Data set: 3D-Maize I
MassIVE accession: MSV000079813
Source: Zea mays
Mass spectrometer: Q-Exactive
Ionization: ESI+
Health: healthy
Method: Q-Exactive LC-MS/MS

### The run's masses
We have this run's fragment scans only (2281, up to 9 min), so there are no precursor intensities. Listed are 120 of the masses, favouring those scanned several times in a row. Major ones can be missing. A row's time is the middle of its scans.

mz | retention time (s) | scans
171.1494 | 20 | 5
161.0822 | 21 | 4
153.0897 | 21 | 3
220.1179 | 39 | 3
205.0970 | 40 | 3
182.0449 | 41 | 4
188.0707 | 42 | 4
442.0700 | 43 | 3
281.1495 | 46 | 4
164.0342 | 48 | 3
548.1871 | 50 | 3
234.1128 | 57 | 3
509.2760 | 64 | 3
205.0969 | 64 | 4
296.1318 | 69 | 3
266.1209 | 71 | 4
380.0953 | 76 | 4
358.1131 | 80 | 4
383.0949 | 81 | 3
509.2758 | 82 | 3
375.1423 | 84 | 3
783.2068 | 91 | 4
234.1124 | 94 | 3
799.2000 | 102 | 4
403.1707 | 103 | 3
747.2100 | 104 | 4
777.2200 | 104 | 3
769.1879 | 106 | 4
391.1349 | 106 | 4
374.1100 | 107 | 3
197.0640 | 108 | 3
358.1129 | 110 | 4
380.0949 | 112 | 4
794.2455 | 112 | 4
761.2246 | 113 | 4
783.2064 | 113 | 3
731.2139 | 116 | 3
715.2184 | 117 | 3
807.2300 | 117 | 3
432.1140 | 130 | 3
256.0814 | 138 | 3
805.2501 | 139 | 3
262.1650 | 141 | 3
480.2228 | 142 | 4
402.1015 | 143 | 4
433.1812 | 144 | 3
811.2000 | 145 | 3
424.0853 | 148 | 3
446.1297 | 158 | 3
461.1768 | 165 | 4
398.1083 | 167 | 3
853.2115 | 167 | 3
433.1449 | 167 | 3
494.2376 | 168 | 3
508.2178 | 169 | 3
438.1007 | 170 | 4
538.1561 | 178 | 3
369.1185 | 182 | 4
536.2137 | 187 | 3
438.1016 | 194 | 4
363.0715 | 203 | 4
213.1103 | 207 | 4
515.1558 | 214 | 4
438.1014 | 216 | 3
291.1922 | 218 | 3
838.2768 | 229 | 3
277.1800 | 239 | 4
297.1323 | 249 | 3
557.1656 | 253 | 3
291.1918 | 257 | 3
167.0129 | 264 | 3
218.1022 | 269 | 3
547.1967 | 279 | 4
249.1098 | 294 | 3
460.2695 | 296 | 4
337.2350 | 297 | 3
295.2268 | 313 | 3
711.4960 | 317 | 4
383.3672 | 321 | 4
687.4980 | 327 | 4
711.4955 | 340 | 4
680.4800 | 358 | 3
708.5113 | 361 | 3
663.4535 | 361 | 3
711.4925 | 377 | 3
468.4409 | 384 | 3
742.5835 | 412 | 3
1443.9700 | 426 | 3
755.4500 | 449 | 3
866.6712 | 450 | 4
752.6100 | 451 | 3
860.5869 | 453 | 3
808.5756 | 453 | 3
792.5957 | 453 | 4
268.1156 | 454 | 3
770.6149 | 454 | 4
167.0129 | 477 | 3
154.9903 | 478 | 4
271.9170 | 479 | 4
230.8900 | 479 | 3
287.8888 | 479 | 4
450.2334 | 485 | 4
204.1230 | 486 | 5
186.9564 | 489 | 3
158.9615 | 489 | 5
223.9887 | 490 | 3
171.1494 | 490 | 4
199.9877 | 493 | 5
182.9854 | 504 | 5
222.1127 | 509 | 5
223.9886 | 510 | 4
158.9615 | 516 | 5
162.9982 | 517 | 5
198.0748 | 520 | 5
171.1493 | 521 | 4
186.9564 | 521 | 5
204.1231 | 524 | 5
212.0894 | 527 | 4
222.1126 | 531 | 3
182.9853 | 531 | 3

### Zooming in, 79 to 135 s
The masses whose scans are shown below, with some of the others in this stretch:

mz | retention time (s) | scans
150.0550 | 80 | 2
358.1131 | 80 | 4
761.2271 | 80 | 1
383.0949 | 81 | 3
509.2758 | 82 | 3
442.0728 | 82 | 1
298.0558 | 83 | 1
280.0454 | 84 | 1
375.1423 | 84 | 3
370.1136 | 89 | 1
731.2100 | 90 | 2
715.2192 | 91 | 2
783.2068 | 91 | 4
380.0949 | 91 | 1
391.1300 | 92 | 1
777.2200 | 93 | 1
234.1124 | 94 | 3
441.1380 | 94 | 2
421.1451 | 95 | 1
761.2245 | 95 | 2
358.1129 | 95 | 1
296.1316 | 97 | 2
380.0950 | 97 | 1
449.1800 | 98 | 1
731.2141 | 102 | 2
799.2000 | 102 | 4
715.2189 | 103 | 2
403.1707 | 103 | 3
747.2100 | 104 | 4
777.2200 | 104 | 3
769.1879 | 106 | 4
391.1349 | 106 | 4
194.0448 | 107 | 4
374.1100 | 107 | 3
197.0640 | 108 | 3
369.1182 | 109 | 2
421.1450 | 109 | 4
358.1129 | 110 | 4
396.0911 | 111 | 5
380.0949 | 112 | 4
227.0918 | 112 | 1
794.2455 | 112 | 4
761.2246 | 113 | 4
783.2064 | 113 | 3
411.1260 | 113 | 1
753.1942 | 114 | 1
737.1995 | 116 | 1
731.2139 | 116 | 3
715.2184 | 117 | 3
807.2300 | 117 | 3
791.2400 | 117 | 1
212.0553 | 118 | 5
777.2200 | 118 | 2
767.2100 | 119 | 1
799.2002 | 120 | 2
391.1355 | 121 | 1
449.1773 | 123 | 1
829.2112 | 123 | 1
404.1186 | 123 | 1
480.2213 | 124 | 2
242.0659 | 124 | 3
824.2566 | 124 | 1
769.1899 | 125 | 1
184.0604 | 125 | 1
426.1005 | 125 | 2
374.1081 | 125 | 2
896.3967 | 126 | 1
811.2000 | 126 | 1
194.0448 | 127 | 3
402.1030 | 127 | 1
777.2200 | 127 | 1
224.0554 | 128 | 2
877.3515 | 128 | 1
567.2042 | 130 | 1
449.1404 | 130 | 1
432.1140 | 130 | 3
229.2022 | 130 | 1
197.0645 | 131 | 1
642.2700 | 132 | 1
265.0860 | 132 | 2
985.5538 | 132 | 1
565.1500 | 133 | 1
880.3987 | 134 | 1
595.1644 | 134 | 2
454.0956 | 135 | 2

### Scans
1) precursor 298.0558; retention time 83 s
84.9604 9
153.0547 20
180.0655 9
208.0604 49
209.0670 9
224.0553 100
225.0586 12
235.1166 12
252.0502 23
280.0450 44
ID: Ion C12H12NO8+, likely [M+H]+ of C12H11NO8; structure open. Estimated probability 0.97.
Peak formulas, by exact mass:
- 280.0450: C12H10NO7+ loss of H2O
- 252.0502: C11H10NO6+ loss of CH2O2
- 224.0553: C10H10NO5+ loss of C2H2O3
- 208.0604: C10H10NO4+ loss of C2H2O4
- 180.0655: C9H10NO3+
- 153.0547: C8H9O3+

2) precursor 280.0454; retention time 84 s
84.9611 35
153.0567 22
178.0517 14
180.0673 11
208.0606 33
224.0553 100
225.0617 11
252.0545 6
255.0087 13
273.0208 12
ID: Comes out with scan 1, and together they fit one molecule, C12H11NO8, as [M+H]+ there and [M+H-H2O]+ here. The ion is then C12H10NO7+.
Peak formulas, by exact mass:
- 224.0553: C10H10NO5+ loss of C2O2
- 208.0606: C10H10NO4+ loss of C2O3

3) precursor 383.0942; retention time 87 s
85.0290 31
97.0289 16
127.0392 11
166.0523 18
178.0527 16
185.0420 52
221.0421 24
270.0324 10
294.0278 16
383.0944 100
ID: Ion C15H20NaO10+, likely [M+Na]+ of C15H20O10; structure open. Estimated probability 0.95.
Peak formulas, by exact mass:
- 383.0944: C15H20NaO10+ (precursor)
- 221.0421: C9H10NaO5+
- 185.0420: C6H10NaO5+
- 127.0392: C6H7O3+
- 97.0289: C5H5O2+
- 85.0290: C4H5O2+

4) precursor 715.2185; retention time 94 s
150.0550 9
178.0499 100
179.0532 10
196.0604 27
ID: Best ion formula, uncertain: C30H39N2O18+. Estimated probability 0.84.
Peak formulas, by exact mass:
- 196.0604: C9H10NO4+
- 178.0499: C9H8NO3+
- 150.0550: C8H8NO2+

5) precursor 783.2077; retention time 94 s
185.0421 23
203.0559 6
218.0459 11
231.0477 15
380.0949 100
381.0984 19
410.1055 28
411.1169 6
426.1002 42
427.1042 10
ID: Best ion formula, uncertain: C31H40N2NaO20+. Another ion of the same compound would help confirm this. Estimated probability 0.77.
Peak formulas, by exact mass:
- 410.1055: C16H21NNaO10+
- 380.0949: C15H19NNaO9+
- 218.0459: C11H8NO4+
- 203.0559: C8H11O6+
- 185.0421: C6H10NaO5+

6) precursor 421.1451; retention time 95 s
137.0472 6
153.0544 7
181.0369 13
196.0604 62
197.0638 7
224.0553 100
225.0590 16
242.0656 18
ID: Likely COc1ccc2c(c1OC)OC(OC1OC(CO)C(O)C(O)C1O)C(=O)N2O or a close isomer (C16H21NO11, [M+NH4]+). Estimated probability 0.72. Likely class: Organooxygen compounds.
Peak formulas, by exact mass:
- 242.0656: C10H12NO6+
- 224.0553: C10H10NO5+
- 196.0604: C9H10NO4+
- 181.0369: C8H7NO4+•
- 153.0544: C8H9O3+

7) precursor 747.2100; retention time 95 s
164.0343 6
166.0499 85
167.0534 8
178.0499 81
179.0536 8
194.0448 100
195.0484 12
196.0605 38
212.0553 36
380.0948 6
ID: Best ion formula, uncertain: C30H39N2O20+. Estimated probability 0.88.
Peak formulas, by exact mass:
- 212.0553: C9H10NO5+
- 196.0605: C9H10NO4+
- 194.0448: C9H8NO4+
- 178.0499: C9H8NO3+
- 166.0499: C8H8NO3+
- 164.0343: C8H6NO3+

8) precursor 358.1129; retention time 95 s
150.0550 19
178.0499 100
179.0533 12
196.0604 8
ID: Likely HMBOA + O-Hex, COc1ccc2c(c1)OC(OC1OC(CO)C(O)C(O)C1O)C(=O)N2 or a close isomer (C15H19NO9, [M+H]+). Estimated probability 0.75.
Peak formulas, by exact mass:
- 196.0604: C9H10NO4+
- 178.0499: C9H8NO3+
- 150.0550: C8H8NO2+

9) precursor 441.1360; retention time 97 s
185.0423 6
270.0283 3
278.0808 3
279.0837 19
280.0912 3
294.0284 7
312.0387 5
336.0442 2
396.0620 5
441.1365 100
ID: Precursor loses C6H10O5 to 279.0837. No confident formula. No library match.

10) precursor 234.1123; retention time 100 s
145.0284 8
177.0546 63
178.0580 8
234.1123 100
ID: The ion is C13H16NO3+. Estimated probability 1.00.
Peak formulas, by exact mass:
- 234.1123: C13H16NO3+ (precursor)
- 177.0546: C10H9O3+ loss of C3H7N
- 145.0284: C9H5O2+ loss of C4H11NO

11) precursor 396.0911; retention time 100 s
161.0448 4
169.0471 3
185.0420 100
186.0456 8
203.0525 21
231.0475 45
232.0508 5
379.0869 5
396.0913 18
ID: Likely DIMBOA + O-Hex, COc1ccc2c(c1)OC(OC1OC(CO)C(O)C(O)C1O)C(=O)N2O or a close isomer (C15H19NO10, [M+Na]+). Estimated probability 0.85.
Peak formulas, by exact mass:
- 396.0913: C15H19NNaO10+ (precursor)
- 231.0475: C7H12NaO7+
- 203.0525: C6H12NaO6+
- 185.0420: C6H10NaO5+

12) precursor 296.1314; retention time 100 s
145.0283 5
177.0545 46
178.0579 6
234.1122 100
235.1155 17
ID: Ion C15H22NO3S+, likely [M]+ of C15H22NO3S; structure open. Estimated probability 0.97.
Ranked candidates for C15H22NO3S [M]+:
- 0.23 COc1cc(C=CC(=O)NCCC[S+](C)C)ccc1O (in silico)
- 0.77 other
Peak formulas, by exact mass:
- 234.1122: C13H16NO3+ loss of C2H6S
- 177.0545: C10H9O3+
- 145.0283: C9H5O2+

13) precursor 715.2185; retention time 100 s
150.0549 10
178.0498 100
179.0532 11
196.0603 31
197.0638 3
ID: Best ion formula, uncertain: C30H39N2O18+. Estimated probability 0.84.
Peak formulas, by exact mass:
- 196.0603: C9H10NO4+
- 178.0498: C9H8NO3+
- 150.0549: C8H8NO2+

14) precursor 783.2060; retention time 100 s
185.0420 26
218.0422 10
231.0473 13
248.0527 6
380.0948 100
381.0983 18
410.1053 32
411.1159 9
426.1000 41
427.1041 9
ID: Best ion formula, uncertain: C31H40N2NaO20+. Another ion of the same compound would help confirm this. Estimated probability 0.79.
Peak formulas, by exact mass:
- 380.0948: C15H19NNaO9+
- 248.0527: C10H11NNaO5+
- 218.0422: C9H9NNaO4+
- 185.0420: C6H10NaO5+

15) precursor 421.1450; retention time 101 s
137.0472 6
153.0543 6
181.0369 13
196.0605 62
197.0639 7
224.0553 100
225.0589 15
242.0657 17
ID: Likely COc1ccc2c(c1OC)OC(OC1OC(CO)C(O)C(O)C1O)C(=O)N2O or a close isomer (C16H21NO11, [M+NH4]+). Estimated probability 0.72. Likely class: Organooxygen compounds.
Peak formulas, by exact mass:
- 242.0657: C10H12NO6+
- 224.0553: C10H10NO5+
- 196.0605: C9H10NO4+
- 181.0369: C8H7NO4+•
- 153.0543: C8H9O3+

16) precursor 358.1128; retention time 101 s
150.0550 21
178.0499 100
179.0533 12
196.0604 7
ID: Likely HMBOA + O-Hex, COc1ccc2c(c1)OC(OC1OC(CO)C(O)C(O)C1O)C(=O)N2 or a close isomer (C15H19NO9, [M+H]+). Estimated probability 0.75.
Peak formulas, by exact mass:
- 196.0604: C9H10NO4+
- 178.0499: C9H8NO3+
- 150.0550: C8H8NO2+

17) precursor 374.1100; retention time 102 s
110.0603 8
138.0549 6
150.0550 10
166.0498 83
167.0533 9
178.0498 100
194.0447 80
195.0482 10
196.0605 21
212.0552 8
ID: DIMBOA + O-Hex, COc1ccc2c(c1)OC(OC1OC(CO)C(O)C(O)C1O)C(=O)N2O or a close isomer (C15H19NO10, [M+H]+). Estimated probability 0.95.
Peak formulas, by exact mass:
- 212.0552: C9H10NO5+
- 196.0605: C9H10NO4+
- 194.0447: C9H8NO4+
- 178.0498: C9H8NO3+
- 166.0498: C8H8NO3+
- 150.0550: C8H8NO2+
- 138.0549: C7H8NO2+
- 110.0603: C6H8NO+

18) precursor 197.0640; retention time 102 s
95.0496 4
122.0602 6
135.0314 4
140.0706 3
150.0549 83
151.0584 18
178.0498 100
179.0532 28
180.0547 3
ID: Tentatively 2-Hydroxy-7-methoxy-2H-1,4-benzoxazin-3(4H)-one, COc1ccc2c(c1)OC(O)C(=O)N2 (C9H9NO4, [M+H]+). What was isolated is the M+1 isotope of that ion. Estimated probability 0.51.

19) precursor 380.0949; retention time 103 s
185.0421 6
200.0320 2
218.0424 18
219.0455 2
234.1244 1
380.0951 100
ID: Appears at about the same time as scan 16, and together they fit one molecule, C15H19NO9, as [M+H]+ there and [M+Na]+ here. Likely HMBOA + O-Hex, COc1ccc2c(c1)OC(OC1OC(CO)C(O)C(O)C1O)C(=O)N2 or a close isomer (C15H19NO9, [M+Na]+). Estimated probability 0.70.
Peak formulas, by exact mass:
- 380.0951: C15H19NNaO9+ (precursor)
- 218.0424: C9H9NNaO4+
- 200.0320: C9H7NNaO3+
- 185.0421: C6H10NaO5+

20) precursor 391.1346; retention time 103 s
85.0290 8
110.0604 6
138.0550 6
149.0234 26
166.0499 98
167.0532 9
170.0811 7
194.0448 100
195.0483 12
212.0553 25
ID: Likely DIMBOA + O-Hex, COc1ccc2c(c1)OC(OC1OC(CO)C(O)C(O)C1O)C(=O)N2O or a close isomer (C15H19NO10, [M+NH4]+). Estimated probability 0.90. Likely class: Organooxygen compounds.
Peak formulas, by exact mass:
- 212.0553: C9H10NO5+
- 194.0448: C9H8NO4+
- 170.0811: C8H12NO3+
- 166.0499: C8H8NO3+
- 149.0234: C8H5O3+
- 138.0550: C7H8NO2+
- 110.0604: C6H8NO+
- 85.0290: C4H5O2+

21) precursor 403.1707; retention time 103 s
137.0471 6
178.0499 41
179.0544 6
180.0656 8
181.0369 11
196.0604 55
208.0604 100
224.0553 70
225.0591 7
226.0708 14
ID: Candidate ion formulas, none certain: C17H27N2O9+ 0.45. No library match.

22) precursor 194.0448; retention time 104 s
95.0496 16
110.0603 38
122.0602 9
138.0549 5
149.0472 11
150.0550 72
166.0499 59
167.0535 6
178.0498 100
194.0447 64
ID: The ion is C9H8NO4+. Estimated probability 1.00.
Peak formulas, by exact mass:
- 194.0447: C9H8NO4+ (precursor)
- 166.0499: C8H8NO3+ loss of CO
- 150.0550: C8H8NO2+ loss of CO2
- 149.0472: C8H7NO2+•
- 138.0549: C7H8NO2+ loss of C2O2
- 122.0602: C7H8NO+ loss of C2O3
- 110.0603: C6H8NO+ loss of C3O3
- 95.0496: C6H7O+ loss of C3HNO3

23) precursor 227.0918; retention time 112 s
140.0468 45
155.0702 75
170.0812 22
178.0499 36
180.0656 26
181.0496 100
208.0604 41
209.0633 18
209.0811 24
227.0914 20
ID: Ion C11H15O5+, likely [M+H]+ of C11H14O5; structure open. Estimated probability 0.91. Likely class: Organooxygen compounds.
Ranked candidates for C11H14O5 [M+H]+:
- 0.48 COc1cc(C(=O)CCO)cc(OC)c1O
- 0.52 other
Peak formulas, by exact mass:
- 227.0914: C11H15O5+ (precursor)
- 209.0811: C11H13O4+ loss of H2O
- 181.0496: C9H9O4+ loss of C2H6O
- 155.0702: C8H11O3+ loss of C3H4O2
- 140.0468: C7H8O3+•

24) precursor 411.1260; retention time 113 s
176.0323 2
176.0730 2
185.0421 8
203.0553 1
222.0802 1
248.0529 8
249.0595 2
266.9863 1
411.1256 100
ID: Ion C17H24NaO10+, likely [M+Na]+ of C17H24O10; structure open. Another ion of the same compound would help confirm this. Estimated probability 0.90.
Peak formulas, by exact mass:
- 411.1256: C17H24NaO10+ (precursor)
- 249.0595: C7H14NaO8+
- 248.0529: C9H12O8+•
- 203.0553: C8H11O6+
- 185.0421: C6H10NaO5+

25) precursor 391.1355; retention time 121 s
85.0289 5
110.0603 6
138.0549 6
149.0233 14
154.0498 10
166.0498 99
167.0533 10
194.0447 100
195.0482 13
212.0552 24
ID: DIMBOA + O-Hex, COc1ccc2c(c1)OC(OC1OC(CO)C(O)C(O)C1O)C(=O)N2O or a close isomer (C15H19NO10, [M+NH4]+). Estimated probability 0.90. Likely class: Organooxygen compounds.
Peak formulas, by exact mass:
- 212.0552: C9H10NO5+
- 194.0447: C9H8NO4+
- 166.0498: C8H8NO3+
- 154.0498: C7H8NO3+
- 149.0233: C8H5O3+
- 138.0549: C7H8NO2+
- 110.0603: C6H8NO+
- 85.0289: C4H5O2+

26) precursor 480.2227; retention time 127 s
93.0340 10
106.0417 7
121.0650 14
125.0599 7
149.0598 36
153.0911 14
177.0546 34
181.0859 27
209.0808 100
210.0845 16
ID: Ion C24H34NO9+, likely [M+NH4]+ of C24H30O9; structure open. Estimated probability 0.96.
Peak formulas, by exact mass:
- 209.0808: C11H13O4+
- 181.0859: C10H13O3+
- 177.0546: C10H9O3+
- 153.0911: C9H13O2+
- 149.0598: C9H9O2+
- 125.0599: C7H9O2+
- 121.0650: C8H9O+
- 93.0340: C6H5O+

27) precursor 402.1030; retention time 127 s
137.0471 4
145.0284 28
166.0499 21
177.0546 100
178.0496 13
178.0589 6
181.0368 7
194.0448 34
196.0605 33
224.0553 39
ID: Best ion formula, uncertain: C16H20NO11+. Another ion of the same compound would help confirm this. Estimated probability 0.78.
Peak formulas, by exact mass:
- 224.0553: C10H10NO5+
- 196.0605: C9H10NO4+
- 194.0448: C9H8NO4+
- 178.0496: C9H8NO3+
- 177.0546: C10H9O3+
- 166.0499: C8H8NO3+
- 145.0284: C9H5O2+

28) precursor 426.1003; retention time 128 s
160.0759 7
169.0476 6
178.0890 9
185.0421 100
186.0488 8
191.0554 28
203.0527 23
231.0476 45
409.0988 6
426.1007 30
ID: Ion C16H21NNaO11+, likely [M+Na]+ of C16H21NO11; structure open. Estimated probability 0.95. Likely class: Organooxygen compounds.
Ranked candidates for C16H21NO11 [M+Na]+:
- 0.46 COc1ccc2c(c1OC)OC(OC1OC(CO)C(O)C(O)C1O)C(=O)N2O
- 0.05 COc1ccc2c(c1)OC(O)(C1(O)C(O)OC(CO)C(O)C1O)C(=O)N2OC
- 0.04 COc1cc2c(cc1OC)N(O)C(=O)C(OC1OC(CO)C(O)C(O)C1O)O2 (in silico)
- 0.04 COc1c(CO)ccc2c1OC(OC1OC(CO)C(O)C(O)C1O)C(=O)N2O
- 0.41 other
Peak formulas, by exact mass:
- 426.1007: C16H21NNaO11+ (precursor)
- 231.0476: C7H12NaO7+
- 203.0527: C6H12NaO6+
- 191.0554: C7H11O6+
- 185.0421: C6H10NaO5+
- 169.0476: C6H10NaO4+
- 160.0759: C10H10NO+

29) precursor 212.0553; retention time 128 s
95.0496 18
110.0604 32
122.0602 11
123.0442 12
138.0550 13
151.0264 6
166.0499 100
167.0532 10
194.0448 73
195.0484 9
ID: The ion is C9H10NO5+. Estimated probability 1.00. Likely class: Benzoxazines.
Peak formulas, by exact mass:
- 194.0448: C9H8NO4+ loss of H2O
- 166.0499: C8H8NO3+ loss of CH2O2
- 138.0550: C7H8NO2+ loss of C2H2O3
- 123.0442: C7H7O2+ loss of C2H3NO3
- 122.0602: C7H8NO+ loss of C2H2O4
- 110.0604: C6H8NO+
- 95.0496: C6H7O+

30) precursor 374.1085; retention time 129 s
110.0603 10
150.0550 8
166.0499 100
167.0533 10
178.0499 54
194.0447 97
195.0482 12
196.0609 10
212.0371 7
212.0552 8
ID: Comes out with scan 25, and together they fit one molecule, C15H19NO10, as [M+NH4]+ there and [M+H]+ here. C15H19NO10, [M+H]+: DIMBOA + O-Hex or an isomer (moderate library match). COc1ccc2c(c1)OC(OC1OC(CO)C(O)C(O)C1O)C(=O)N2O. (Organooxygen compounds).
Peak formulas, by exact mass:
- 212.0552: C9H10NO5+
- 196.0609: C9H10NO4+
- 194.0447: C9H8NO4+
- 178.0499: C9H8NO3+
- 166.0499: C8H8NO3+
- 110.0603: C6H8NO+

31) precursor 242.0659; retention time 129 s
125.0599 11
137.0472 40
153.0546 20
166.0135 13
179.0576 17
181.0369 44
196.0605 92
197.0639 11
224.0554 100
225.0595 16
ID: The ion is C10H12NO6+. Estimated probability 1.00.
Peak formulas, by exact mass:
- 224.0554: C10H10NO5+ loss of H2O
- 196.0605: C9H10NO4+ loss of CH2O2
- 181.0369: C8H7NO4+•
- 179.0576: C9H9NO3+•
- 166.0135: C7H4NO4+ loss of C3H8O2
- 153.0546: C8H9O3+ loss of C2H3NO3
- 137.0472: C7H7NO2+•
- 125.0599: C7H9O2+

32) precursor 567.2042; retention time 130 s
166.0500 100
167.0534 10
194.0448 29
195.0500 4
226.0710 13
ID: Ion C22H35N2O15+, likely [M+NH4]+ of C22H31NO15; structure open. Estimated probability 0.99. Likely class: Benzoxazines.
Ranked candidates for C22H31NO15 [M+NH4]+:
- 0.07 COc1ccc2c(c1)OC(OC1OC(CO)C(O)C(OC3OC(CO)C(O)C(O)C3O)C1O)C(=O)N2OC (in silico)
- 0.05 COc1ccc2c(c1)OC(OC1OC(COC3OC(CO)C(O)C(O)C3O)C(O)C(O)C1O)C(=O)N2OC (in silico)
- 0.04 COc1ccc2c(c1)OC(OC1OC(CO)C(OC3OC(CO)C(O)C(O)C3O)C(O)C1O)C(=O)N2OC (in silico)
- 0.84 other
Peak formulas, by exact mass:
- 226.0710: C10H12NO5+
- 194.0448: C9H8NO4+
- 166.0500: C8H8NO3+

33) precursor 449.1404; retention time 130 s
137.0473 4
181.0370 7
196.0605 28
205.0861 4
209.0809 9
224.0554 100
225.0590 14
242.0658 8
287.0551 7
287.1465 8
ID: Ion C17H25N2O12+, likely [M+NH4]+ of C17H21NO12; structure open. Estimated probability 0.85.
Peak formulas, by exact mass:
- 287.0551: C15H11O6+
- 242.0658: C10H12NO6+
- 224.0554: C10H10NO5+
- 209.0809: C11H13O4+
- 196.0605: C9H10NO4+

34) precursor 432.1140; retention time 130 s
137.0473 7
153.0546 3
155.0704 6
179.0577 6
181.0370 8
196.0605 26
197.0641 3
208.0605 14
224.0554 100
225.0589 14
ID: Elutes with scan 33, and together they fit one molecule, C17H21NO12, as [M+NH4]+ there and [M+H]+ here. The ion is then C17H22NO12+.
Peak formulas, by exact mass:
- 224.0554: C10H10NO5+
- 208.0605: C10H10NO4+
- 196.0605: C9H10NO4+
- 155.0704: C8H11O3+

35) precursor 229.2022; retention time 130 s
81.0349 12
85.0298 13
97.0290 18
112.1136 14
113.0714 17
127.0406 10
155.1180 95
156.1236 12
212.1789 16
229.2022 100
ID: The ion is C11H25N4O+. A better scan would help confirm this.

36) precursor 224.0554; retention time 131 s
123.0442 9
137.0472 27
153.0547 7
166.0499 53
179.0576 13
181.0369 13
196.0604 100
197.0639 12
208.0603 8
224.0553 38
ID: The ion is C10H10NO5+. Estimated probability 0.99.
Peak formulas, by exact mass:
- 224.0553: C10H10NO5+ (precursor)
- 196.0604: C9H10NO4+ loss of CO
- 181.0369: C8H7NO4+•
- 179.0576: C9H9NO3+•
- 166.0499: C8H8NO3+ loss of C2H2O2
- 153.0547: C8H9O3+ loss of C2HNO2
- 137.0472: C7H7NO2+•
- 123.0442: C7H7O2+

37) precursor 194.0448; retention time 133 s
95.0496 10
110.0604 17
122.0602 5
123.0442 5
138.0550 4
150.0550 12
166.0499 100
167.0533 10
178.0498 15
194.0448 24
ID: The ion is C9H8NO4+. Estimated probability 1.00.
Peak formulas, by exact mass:
- 194.0448: C9H8NO4+ (precursor)
- 166.0499: C8H8NO3+ loss of CO
- 150.0550: C8H8NO2+ loss of CO2
- 138.0550: C7H8NO2+ loss of C2O2
- 123.0442: C7H7O2+ loss of C2HNO2
- 122.0602: C7H8NO+ loss of C2O3
- 110.0604: C6H8NO+ loss of C3O3
- 95.0496: C6H7O+ loss of C3HNO3

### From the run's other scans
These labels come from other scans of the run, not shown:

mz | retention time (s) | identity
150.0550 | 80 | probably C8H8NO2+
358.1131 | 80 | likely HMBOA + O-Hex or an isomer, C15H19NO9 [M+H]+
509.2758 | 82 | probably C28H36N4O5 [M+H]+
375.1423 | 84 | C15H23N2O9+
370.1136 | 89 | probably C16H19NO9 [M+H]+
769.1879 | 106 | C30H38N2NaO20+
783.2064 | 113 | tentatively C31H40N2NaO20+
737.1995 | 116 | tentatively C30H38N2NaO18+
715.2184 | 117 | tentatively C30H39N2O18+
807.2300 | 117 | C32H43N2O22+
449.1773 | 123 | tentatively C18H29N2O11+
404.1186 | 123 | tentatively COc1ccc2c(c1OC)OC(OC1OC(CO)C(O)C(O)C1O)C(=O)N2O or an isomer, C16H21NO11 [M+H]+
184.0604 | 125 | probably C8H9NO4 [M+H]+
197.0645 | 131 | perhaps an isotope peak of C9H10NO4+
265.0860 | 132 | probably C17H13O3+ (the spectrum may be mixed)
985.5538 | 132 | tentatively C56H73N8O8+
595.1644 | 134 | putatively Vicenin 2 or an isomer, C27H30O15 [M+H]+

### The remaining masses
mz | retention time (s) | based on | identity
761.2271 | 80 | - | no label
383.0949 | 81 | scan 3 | probably C15H20O10 [M+Na]+
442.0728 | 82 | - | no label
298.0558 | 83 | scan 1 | probably C12H11NO8 [M+H]+
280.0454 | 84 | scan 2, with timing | probably [M+H-H2O]+ of the molecule that gives 298.0558 (C12H11NO8)
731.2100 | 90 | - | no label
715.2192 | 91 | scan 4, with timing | probably [2M+H]+ of the molecule that gives 358.1129 (likely HMBOA + O-Hex or an isomer)
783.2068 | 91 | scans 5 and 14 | tentatively C31H40N2NaO20+
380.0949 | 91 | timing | probably [M+Na]+ of the molecule that gives 358.1129 (likely HMBOA + O-Hex or an isomer)
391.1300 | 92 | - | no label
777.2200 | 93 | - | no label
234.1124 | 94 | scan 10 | C13H16NO3+
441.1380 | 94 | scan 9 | no label
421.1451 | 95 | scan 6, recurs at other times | likely COc1ccc2c(c1OC)OC(OC1OC(CO)C(O)C(O)C1O)C(=O)N2O or an isomer, C16H21NO11 [M+NH4]+ (perhaps background, or a peak's tail)
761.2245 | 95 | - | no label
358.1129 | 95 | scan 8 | likely HMBOA + O-Hex or an isomer, C15H19NO9 [M+H]+
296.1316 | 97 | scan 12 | probably C15H22NO3S [M]+
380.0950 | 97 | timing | probably [M+Na]+ of the molecule that gives 358.1129 (likely HMBOA + O-Hex or an isomer)
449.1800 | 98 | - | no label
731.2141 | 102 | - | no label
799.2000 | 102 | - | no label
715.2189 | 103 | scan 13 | tentatively C30H39N2O18+
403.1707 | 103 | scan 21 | no label
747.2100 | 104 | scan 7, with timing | probably [2M+H]+ of the molecule that gives 374.1100 (DIMBOA + O-Hex or an isomer)
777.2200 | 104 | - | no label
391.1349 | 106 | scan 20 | likely DIMBOA + O-Hex or an isomer, C15H19NO10 [M+NH4]+
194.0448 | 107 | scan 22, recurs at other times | C9H8NO4+ (perhaps background, or a peak's tail)
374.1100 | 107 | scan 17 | DIMBOA + O-Hex or an isomer, C15H19NO10 [M+H]+
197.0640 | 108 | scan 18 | perhaps an isotope peak of C9H10NO4+
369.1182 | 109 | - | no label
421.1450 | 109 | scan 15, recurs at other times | likely COc1ccc2c(c1OC)OC(OC1OC(CO)C(O)C(O)C1O)C(=O)N2O or an isomer, C16H21NO11 [M+NH4]+ (perhaps background, or a peak's tail)
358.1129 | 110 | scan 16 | likely HMBOA + O-Hex or an isomer, C15H19NO9 [M+H]+
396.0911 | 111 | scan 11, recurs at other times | likely DIMBOA + O-Hex or an isomer, C15H19NO10 [M+Na]+ (perhaps background, or a peak's tail)
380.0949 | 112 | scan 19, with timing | probably [M+Na]+ of the molecule that gives 358.1129 (likely HMBOA + O-Hex or an isomer)
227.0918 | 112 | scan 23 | probably C11H14O5 [M+H]+
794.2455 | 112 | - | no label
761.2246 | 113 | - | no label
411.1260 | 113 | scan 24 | probably C17H24O10 [M+Na]+
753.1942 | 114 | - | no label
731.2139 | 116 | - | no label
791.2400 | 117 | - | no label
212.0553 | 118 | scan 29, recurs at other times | C9H10NO5+ (perhaps background, or a peak's tail)
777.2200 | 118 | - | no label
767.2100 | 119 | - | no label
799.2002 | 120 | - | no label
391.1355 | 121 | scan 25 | DIMBOA + O-Hex or an isomer, C15H19NO10 [M+NH4]+
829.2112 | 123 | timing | probably [2M+Na]+ of the molecule that gives 404.1186 (C16H21NO11)
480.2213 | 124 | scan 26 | probably C24H30O9 [M+NH4]+
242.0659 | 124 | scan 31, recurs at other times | C10H12NO6+ (perhaps background, or a peak's tail)
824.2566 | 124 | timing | probably [2M+NH4]+ of the molecule that gives 404.1186 (C16H21NO11)
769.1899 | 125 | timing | probably [2M+Na]+ of the molecule that gives 391.1355 (DIMBOA + O-Hex or an isomer)
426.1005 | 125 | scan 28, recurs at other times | probably C16H21NO11 [M+Na]+ (perhaps background, or a peak's tail)
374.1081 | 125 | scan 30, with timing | probably [M+H]+ of the molecule that gives 391.1355 (DIMBOA + O-Hex or an isomer)
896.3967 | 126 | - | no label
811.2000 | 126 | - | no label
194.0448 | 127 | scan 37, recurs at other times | C9H8NO4+ (perhaps background, or a peak's tail)
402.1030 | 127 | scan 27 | tentatively C16H20NO11+
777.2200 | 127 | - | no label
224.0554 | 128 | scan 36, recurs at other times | C10H10NO5+ (perhaps background, or a peak's tail)
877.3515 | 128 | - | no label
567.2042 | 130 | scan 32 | probably C22H31NO15 [M+NH4]+
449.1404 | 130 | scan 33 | probably C17H21NO12 [M+NH4]+
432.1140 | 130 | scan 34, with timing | probably [M+H]+ of the molecule that gives 449.1404 (C17H21NO12)
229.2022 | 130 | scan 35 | probably C11H25N4O+
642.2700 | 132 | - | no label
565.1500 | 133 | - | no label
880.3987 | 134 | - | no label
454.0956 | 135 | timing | probably [M+Na]+ of the molecule that gives 449.1404 (C17H21NO12)

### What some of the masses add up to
- At 83 s, 2 masses probably come from one molecule, C12H11NO8: 298.0558 [M+H]+ and 280.0454 [M+H-H2O]+.
- At 95 s, 4 masses probably come from one molecule, likely HMBOA + O-Hex or an isomer (C15H19NO9): 358.1129 [M+H]+, 380.0949 [M+Na]+, 380.0950 [M+Na]+ and 715.2192 [2M+H]+.
- At 107 s, 2 masses probably come from one molecule, DIMBOA + O-Hex or an isomer (C15H19NO10): 374.1100 [M+H]+ and 747.2100 [2M+H]+.
- At 110 s, 2 masses probably come from one molecule, likely HMBOA + O-Hex or an isomer (C15H19NO9): 358.1129 [M+H]+ and 380.0949 [M+Na]+.
- At 121 s, 3 masses probably come from one molecule, DIMBOA + O-Hex or an isomer (C15H19NO10): 391.1355 [M+NH4]+, 374.1081 [M+H]+ and 769.1899 [2M+Na]+.
- At 123 s, 3 masses probably come from one molecule, tentatively COc1ccc2c(c1OC)OC(OC1OC(CO)C(O)C(O)C1O)C(=O)N2O or an isomer (C16H21NO11): 404.1186 [M+H]+, 829.2112 [2M+Na]+ and 824.2566 [2M+NH4]+.
- At 130 s, 3 masses probably come from one molecule, C17H21NO12: 449.1404 [M+NH4]+, 432.1140 [M+H]+ and 454.0956 [M+Na]+.